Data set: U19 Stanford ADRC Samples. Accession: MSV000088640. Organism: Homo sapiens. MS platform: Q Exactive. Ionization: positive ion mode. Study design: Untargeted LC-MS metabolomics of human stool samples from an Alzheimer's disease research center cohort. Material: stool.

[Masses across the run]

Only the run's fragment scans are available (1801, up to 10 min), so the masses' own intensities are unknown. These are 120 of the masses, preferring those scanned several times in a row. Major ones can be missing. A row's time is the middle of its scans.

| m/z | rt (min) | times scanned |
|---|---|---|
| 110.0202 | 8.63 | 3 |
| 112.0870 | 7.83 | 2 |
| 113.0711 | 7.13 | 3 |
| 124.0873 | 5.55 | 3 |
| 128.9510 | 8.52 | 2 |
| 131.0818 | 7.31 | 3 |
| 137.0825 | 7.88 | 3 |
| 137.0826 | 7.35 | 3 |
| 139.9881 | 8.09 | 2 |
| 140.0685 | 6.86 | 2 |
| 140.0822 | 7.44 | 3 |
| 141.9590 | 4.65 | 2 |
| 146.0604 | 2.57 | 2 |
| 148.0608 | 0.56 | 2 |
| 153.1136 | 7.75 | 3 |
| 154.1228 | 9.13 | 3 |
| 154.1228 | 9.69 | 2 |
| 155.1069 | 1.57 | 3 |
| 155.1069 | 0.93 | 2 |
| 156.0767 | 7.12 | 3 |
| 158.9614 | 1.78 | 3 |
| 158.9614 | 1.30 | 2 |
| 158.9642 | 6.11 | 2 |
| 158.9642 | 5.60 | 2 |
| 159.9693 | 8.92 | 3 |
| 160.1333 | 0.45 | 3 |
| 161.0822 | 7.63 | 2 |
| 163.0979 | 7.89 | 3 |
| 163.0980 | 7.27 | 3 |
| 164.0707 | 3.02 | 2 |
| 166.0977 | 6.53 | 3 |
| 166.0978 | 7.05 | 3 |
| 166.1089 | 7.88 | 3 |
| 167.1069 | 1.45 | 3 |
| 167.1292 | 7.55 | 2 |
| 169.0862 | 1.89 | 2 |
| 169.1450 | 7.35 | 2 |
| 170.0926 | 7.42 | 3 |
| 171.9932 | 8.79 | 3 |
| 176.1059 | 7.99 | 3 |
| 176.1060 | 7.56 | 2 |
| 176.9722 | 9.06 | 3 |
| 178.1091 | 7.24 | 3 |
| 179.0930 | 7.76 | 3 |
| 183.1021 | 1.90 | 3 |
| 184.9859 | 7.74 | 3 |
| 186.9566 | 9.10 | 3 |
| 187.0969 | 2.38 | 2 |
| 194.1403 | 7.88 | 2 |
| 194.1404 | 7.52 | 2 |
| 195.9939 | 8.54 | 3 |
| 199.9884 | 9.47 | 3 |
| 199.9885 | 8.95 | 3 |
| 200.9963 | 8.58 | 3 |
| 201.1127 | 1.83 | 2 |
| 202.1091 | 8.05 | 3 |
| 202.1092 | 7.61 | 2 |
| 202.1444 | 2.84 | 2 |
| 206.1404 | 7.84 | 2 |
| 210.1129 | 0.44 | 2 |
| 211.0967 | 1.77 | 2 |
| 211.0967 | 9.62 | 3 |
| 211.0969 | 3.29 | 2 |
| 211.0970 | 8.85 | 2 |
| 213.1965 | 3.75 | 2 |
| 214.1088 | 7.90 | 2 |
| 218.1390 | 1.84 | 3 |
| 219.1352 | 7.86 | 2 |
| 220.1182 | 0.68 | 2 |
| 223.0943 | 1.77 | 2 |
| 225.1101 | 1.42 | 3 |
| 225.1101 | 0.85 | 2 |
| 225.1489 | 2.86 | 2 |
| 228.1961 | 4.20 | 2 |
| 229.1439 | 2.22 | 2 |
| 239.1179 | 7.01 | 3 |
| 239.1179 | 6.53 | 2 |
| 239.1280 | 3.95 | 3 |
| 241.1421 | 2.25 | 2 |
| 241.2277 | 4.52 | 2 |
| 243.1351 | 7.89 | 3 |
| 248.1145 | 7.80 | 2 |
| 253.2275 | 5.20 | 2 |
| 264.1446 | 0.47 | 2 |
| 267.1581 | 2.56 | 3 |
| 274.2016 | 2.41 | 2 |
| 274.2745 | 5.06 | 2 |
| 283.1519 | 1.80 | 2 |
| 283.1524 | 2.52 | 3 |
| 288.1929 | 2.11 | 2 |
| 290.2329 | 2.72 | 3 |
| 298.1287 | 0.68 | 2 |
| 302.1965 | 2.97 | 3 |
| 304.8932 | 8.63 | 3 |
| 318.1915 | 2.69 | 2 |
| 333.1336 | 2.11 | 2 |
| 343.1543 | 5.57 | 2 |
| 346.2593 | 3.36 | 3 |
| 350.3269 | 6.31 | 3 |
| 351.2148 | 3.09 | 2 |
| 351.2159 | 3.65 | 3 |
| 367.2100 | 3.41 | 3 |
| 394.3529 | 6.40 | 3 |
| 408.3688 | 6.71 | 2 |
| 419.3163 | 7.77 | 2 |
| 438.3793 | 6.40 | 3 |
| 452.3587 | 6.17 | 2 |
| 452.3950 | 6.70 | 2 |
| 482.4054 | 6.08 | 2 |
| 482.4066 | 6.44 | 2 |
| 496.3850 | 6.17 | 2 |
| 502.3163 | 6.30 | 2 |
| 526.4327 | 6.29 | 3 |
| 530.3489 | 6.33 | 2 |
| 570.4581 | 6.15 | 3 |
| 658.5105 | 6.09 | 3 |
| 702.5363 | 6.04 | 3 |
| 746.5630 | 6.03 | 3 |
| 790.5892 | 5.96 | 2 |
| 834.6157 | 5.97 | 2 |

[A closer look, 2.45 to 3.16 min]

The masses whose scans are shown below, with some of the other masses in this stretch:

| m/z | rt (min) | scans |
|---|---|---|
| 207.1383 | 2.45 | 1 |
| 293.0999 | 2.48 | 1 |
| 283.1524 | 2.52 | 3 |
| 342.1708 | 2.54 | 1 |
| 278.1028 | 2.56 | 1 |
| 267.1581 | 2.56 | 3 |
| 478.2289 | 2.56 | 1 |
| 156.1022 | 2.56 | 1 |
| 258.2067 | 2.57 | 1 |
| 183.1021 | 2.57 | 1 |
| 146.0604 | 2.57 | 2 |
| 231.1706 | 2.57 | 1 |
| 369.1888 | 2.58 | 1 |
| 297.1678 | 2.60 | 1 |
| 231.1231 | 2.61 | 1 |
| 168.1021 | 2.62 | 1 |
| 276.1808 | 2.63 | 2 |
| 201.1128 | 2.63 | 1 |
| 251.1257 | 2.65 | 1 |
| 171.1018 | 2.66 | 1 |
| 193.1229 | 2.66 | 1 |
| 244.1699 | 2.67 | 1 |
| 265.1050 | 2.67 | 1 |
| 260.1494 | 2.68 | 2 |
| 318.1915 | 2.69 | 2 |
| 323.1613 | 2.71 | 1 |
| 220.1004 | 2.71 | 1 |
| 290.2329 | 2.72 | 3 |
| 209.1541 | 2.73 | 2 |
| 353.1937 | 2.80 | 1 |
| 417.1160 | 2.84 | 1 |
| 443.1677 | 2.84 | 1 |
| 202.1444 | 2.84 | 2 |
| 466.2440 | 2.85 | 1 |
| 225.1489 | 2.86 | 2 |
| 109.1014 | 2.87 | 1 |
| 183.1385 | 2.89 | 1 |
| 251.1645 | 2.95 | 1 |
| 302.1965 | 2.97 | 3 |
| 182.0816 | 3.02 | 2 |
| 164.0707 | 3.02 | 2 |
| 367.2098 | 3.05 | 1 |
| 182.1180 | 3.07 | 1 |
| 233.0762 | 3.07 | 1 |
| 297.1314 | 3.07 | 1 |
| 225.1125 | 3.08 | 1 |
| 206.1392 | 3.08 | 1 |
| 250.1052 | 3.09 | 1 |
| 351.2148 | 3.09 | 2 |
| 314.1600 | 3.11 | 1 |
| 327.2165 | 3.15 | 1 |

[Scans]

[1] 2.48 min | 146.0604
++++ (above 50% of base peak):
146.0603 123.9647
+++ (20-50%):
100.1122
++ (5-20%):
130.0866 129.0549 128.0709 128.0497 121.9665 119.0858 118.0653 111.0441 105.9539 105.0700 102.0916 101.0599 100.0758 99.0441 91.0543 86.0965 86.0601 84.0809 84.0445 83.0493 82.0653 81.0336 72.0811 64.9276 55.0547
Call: Losses from the precursor: CO to 118.0653. Best ion formula, uncertain: C9H8NO+. Much of the strong signal is not assigned to this ion.

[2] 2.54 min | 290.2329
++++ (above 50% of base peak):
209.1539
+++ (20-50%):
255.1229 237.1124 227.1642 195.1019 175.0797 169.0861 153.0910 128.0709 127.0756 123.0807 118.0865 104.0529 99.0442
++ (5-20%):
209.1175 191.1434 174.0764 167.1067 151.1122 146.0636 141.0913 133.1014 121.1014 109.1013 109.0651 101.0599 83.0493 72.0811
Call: Best ion formula, uncertain: C15H32NO4+.

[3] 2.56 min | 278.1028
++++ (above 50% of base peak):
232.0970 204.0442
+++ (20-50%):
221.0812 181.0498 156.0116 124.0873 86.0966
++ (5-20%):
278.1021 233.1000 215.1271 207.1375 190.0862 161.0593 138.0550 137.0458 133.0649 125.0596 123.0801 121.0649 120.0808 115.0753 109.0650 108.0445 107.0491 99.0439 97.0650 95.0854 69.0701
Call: Losses from the precursor: CH2O2 to 232.0970. Best ion formula, uncertain: C14H16NO5+.

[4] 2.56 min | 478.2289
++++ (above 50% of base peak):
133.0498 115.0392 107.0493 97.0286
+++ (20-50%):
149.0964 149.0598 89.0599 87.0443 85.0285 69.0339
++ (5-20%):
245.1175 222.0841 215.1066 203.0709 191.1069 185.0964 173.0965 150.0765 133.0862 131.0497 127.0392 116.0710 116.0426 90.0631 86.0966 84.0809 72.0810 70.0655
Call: Peaks explained: 133.0498 C5H9O4+, 115.0392 C5H7O3+, 107.0493 C7H7O+, 97.0286 C5H5O2+. Tentatively CC(CCc1ccc(O)cc1)OC1OC(COC2OCC(O)(CO)C2O)C(O)C(O)C1O or a related isomer (C21H32O11, [M+NH4]+).

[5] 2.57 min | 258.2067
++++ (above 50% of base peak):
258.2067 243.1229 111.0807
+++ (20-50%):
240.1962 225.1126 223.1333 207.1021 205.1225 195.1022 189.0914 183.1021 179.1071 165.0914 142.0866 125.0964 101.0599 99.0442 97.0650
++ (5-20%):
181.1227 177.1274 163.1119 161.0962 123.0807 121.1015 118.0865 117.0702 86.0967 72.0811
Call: Losses from the precursor: H2O to 240.1962. C14H28NO3+; most likely C14H27NO3 as [M+H]+. No structure assigned.
Structure candidates for C14H27NO3 [M+H]+, most likely first: CC1NC(CCCCCCCC(=O)O)CCC1O 12%; none of these 88%

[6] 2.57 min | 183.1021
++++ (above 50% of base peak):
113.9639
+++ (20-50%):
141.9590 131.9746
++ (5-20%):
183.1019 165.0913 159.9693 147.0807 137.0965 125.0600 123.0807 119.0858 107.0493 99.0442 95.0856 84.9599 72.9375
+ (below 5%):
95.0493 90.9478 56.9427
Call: Likely inorganic or metal-containing ion.

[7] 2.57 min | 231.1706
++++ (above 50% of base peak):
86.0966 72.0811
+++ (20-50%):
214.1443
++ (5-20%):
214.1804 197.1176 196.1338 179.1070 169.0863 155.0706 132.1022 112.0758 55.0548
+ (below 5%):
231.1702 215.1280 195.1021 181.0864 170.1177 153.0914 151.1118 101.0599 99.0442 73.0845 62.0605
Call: Losses from the precursor: NH3 to 214.1443. Fragments: 214.1443 C11H20NO3+, 196.1338 C11H18NO2+, 86.0966 C5H12N+, 72.0811 C4H10N+. C11H23N2O3+; most likely C11H22N2O3 as [M+H]+. No structure assigned. Likely class: Carboxylic acids and derivatives.
Structure candidates for C11H22N2O3 [M+H]+, most likely first: Valylleucine, CC(C)CC(NC(=O)C(N)C(C)C)C(=O)O 17%; ValylIsoleucine, CCC(C)C(NC(=O)C(N)C(C)C)C(=O)O 11%; none of these 72%

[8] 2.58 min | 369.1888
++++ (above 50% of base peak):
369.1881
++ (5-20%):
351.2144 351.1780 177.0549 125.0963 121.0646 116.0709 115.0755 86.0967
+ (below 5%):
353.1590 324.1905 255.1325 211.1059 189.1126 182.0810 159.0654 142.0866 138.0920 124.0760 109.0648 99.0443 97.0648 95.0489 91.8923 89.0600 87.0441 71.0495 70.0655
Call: Losses from the precursor: H2O to 351.1780. Fragments with one fitting formula: 125.0963 C8H13O+, 116.0709 C5H10NO2+, 115.0755 C6H11O2+, 86.0967 C5H12N+, 70.0655 C4H8N+. Possible markers: 86.0967 (leucine or isoleucine immonium), 70.0655 (proline immonium).

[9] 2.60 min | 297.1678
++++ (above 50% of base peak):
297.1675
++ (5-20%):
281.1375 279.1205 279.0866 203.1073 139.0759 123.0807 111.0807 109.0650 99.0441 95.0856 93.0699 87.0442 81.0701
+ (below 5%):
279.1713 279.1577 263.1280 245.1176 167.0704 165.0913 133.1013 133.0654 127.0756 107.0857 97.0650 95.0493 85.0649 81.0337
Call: Losses from the precursor: H2O to 279.1577. Fragments with one fitting formula: 99.0441 C5H7O2+, 95.0856 C7H11+, 93.0699 C7H9+, 87.0442 C4H7O2+, 81.0701 C6H9+.

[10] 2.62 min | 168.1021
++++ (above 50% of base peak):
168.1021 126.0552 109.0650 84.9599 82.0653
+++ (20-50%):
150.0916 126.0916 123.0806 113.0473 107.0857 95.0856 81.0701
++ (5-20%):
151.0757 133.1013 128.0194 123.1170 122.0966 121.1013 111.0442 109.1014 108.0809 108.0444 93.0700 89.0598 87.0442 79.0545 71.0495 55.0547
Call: The ion is C9H14NO2+.

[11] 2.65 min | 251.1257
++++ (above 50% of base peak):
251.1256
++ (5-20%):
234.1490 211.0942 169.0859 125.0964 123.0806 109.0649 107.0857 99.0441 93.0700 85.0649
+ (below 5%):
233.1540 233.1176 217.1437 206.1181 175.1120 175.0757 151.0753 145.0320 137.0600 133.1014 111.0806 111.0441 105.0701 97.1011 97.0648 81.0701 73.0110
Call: The ion is C12H20NaO4+. Another ion of the same compound would help confirm this.

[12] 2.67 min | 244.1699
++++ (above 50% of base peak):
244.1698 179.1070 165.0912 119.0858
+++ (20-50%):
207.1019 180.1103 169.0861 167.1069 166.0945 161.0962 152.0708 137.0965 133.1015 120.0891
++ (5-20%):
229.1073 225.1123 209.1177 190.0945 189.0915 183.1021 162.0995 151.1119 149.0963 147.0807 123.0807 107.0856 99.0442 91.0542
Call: Peaks explained: 161.0962 C11H13O+, 149.0963 C10H13O+, 137.0965 C9H13O+, 133.1015 C10H13+, 119.0858 C9H11+, 107.0856 C8H11+. Best ion formula, uncertain: C16H22NO+. Much of the strong signal is not assigned to this ion.

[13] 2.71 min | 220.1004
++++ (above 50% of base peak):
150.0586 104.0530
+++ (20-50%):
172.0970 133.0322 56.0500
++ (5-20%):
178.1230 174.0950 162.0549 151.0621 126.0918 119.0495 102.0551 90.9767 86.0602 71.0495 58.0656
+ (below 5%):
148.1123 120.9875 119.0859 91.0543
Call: C9H18NO3S+; most likely C9H17NO3S as [M+H]+. No structure assigned.
Structure candidates for C9H17NO3S [M+H]+, most likely first: Met-C4:0, CCCC(=O)NC(CCSC)C(=O)O 10%; none of these 90%

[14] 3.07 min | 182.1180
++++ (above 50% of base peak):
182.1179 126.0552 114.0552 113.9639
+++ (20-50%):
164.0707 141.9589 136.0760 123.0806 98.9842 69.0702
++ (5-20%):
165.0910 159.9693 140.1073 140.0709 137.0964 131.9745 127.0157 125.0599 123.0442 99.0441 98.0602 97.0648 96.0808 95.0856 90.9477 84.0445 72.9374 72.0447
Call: Losses from the precursor: C3H6 to 140.0709, C2H6O to 136.0760, C4H8 to 126.0552, C5H8 to 114.0552. C10H16NO2+; most likely C10H15NO2 as [M+H]+. No structure assigned. This scan alone may not settle the call.

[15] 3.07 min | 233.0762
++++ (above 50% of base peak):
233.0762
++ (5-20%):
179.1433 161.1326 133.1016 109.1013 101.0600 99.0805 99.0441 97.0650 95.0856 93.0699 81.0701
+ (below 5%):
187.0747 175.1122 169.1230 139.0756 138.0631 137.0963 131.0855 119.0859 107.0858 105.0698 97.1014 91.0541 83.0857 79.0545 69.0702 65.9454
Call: Fragments with one fitting formula: 133.1016 C10H13+, 101.0600 C5H9O2+, 99.0441 C5H7O2+, 93.0699 C7H9+, 81.0701 C6H9+. Ranked ion formulas (unconfirmed): C8H13N2O6+, score 0.19; C10H18O2PS+, score 0.13.

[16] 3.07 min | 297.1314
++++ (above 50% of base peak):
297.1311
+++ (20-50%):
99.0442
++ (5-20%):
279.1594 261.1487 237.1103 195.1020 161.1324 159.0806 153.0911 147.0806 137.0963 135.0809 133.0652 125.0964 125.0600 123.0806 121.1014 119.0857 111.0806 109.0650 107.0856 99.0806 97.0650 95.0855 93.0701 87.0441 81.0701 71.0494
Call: Losses from the precursor: C2H4O2 to 237.1103. Fragments with one fitting formula: 135.0809 C9H11O+, 107.0856 C8H11+, 99.0442 C5H7O2+, 95.0855 C7H11+, 93.0701 C7H9+.

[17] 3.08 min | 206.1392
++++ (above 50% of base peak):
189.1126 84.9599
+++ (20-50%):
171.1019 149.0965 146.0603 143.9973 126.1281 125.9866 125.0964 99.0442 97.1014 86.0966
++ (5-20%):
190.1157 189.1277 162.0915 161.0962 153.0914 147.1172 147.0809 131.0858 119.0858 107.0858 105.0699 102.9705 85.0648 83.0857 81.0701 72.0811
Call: Losses from the precursor: NH3 to 189.1126, H2O + NH3 to 171.1019. Fragment formulas: 189.1126 C9H17O4+, 171.1019 C9H15O3+, 125.0964 C8H13O+, 97.1014 C7H13+. The ion is C9H20NO4+.

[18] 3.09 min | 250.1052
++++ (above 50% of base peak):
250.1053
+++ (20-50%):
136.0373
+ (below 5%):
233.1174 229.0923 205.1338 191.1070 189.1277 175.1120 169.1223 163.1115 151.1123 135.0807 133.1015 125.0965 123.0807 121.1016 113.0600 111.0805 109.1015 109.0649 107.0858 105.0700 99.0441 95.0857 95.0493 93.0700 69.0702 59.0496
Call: Fragments: 136.0373 C5H7NNaO2+, 133.1015 C10H13+, 123.0807 C8H11O+, 93.0700 C7H9+. C11H17NNaO4+; most likely C11H17NO4 as [M+Na]+. No structure assigned.

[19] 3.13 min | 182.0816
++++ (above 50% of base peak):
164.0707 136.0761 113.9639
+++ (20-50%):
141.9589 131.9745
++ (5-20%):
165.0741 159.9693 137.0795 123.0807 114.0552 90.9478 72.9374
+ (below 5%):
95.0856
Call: Losses from the precursor: H2O to 164.0707, CH2O2 to 136.0761. C9H12NO3+; most likely C9H11NO3 as [M+H]+. No structure assigned.

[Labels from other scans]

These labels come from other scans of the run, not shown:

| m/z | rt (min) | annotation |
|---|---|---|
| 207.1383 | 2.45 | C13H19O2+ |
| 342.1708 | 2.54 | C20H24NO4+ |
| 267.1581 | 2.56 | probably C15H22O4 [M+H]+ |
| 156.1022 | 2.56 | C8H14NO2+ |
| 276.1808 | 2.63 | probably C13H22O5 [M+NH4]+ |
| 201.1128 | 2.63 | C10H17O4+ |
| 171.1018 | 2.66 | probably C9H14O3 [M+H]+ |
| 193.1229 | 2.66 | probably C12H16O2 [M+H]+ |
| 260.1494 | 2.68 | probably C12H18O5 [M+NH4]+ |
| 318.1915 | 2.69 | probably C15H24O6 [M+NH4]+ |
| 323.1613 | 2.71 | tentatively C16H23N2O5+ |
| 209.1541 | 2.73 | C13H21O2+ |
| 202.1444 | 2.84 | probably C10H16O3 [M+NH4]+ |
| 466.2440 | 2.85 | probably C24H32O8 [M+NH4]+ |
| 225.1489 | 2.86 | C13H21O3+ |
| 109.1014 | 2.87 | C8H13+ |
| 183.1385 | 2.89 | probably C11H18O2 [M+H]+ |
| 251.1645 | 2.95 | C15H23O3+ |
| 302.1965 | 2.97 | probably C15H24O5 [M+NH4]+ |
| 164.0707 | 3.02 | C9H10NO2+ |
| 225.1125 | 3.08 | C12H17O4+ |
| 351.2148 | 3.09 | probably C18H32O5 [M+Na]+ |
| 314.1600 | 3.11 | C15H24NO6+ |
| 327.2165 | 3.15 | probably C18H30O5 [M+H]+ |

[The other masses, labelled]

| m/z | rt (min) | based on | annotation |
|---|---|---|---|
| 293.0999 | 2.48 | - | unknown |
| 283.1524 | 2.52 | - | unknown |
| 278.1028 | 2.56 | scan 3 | tentatively C14H16NO5+ |
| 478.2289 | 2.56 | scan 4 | tentatively CC(CCc1ccc(O)cc1)OC1OC(COC2OCC(O)(CO)C2O)C(O)C(O)C1O or an isomer, C21H32O11 [M+NH4]+ |
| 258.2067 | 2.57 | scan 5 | probably C14H27NO3 [M+H]+ |
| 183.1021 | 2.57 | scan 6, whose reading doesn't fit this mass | unknown |
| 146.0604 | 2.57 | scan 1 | tentatively C9H8NO+ (the spectrum may be mixed) |
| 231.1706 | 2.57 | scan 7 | probably C11H22N2O3 [M+H]+ |
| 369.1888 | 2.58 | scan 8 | unknown |
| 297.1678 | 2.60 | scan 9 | unknown |
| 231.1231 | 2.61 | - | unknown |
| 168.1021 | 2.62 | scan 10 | C9H14NO2+ |
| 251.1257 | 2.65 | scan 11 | probably C12H20NaO4+ |
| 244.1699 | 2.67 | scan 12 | tentatively C16H22NO+ (the spectrum may be mixed) |
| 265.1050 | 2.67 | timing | probably [M+Na]+ of the molecule that gives 260.1494 (C12H18O5) |
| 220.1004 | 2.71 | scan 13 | probably C9H17NO3S [M+H]+ |
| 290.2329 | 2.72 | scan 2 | tentatively C15H32NO4+ |
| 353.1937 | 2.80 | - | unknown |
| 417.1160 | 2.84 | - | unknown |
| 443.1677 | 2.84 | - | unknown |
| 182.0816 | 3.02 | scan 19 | probably C9H11NO3 [M+H]+ |
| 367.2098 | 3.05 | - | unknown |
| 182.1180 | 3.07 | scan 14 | probably C10H15NO2 [M+H]+ |
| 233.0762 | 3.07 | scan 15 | unknown |
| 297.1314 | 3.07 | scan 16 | unknown |
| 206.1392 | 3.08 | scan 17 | probably C9H20NO4+ |
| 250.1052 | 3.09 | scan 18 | probably C11H17NO4 [M+Na]+ |

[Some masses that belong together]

- At 2.68 min, 2 masses probably come from one molecule, C12H18O5: 260.1494 [M+NH4]+ and 265.1050 [M+Na]+.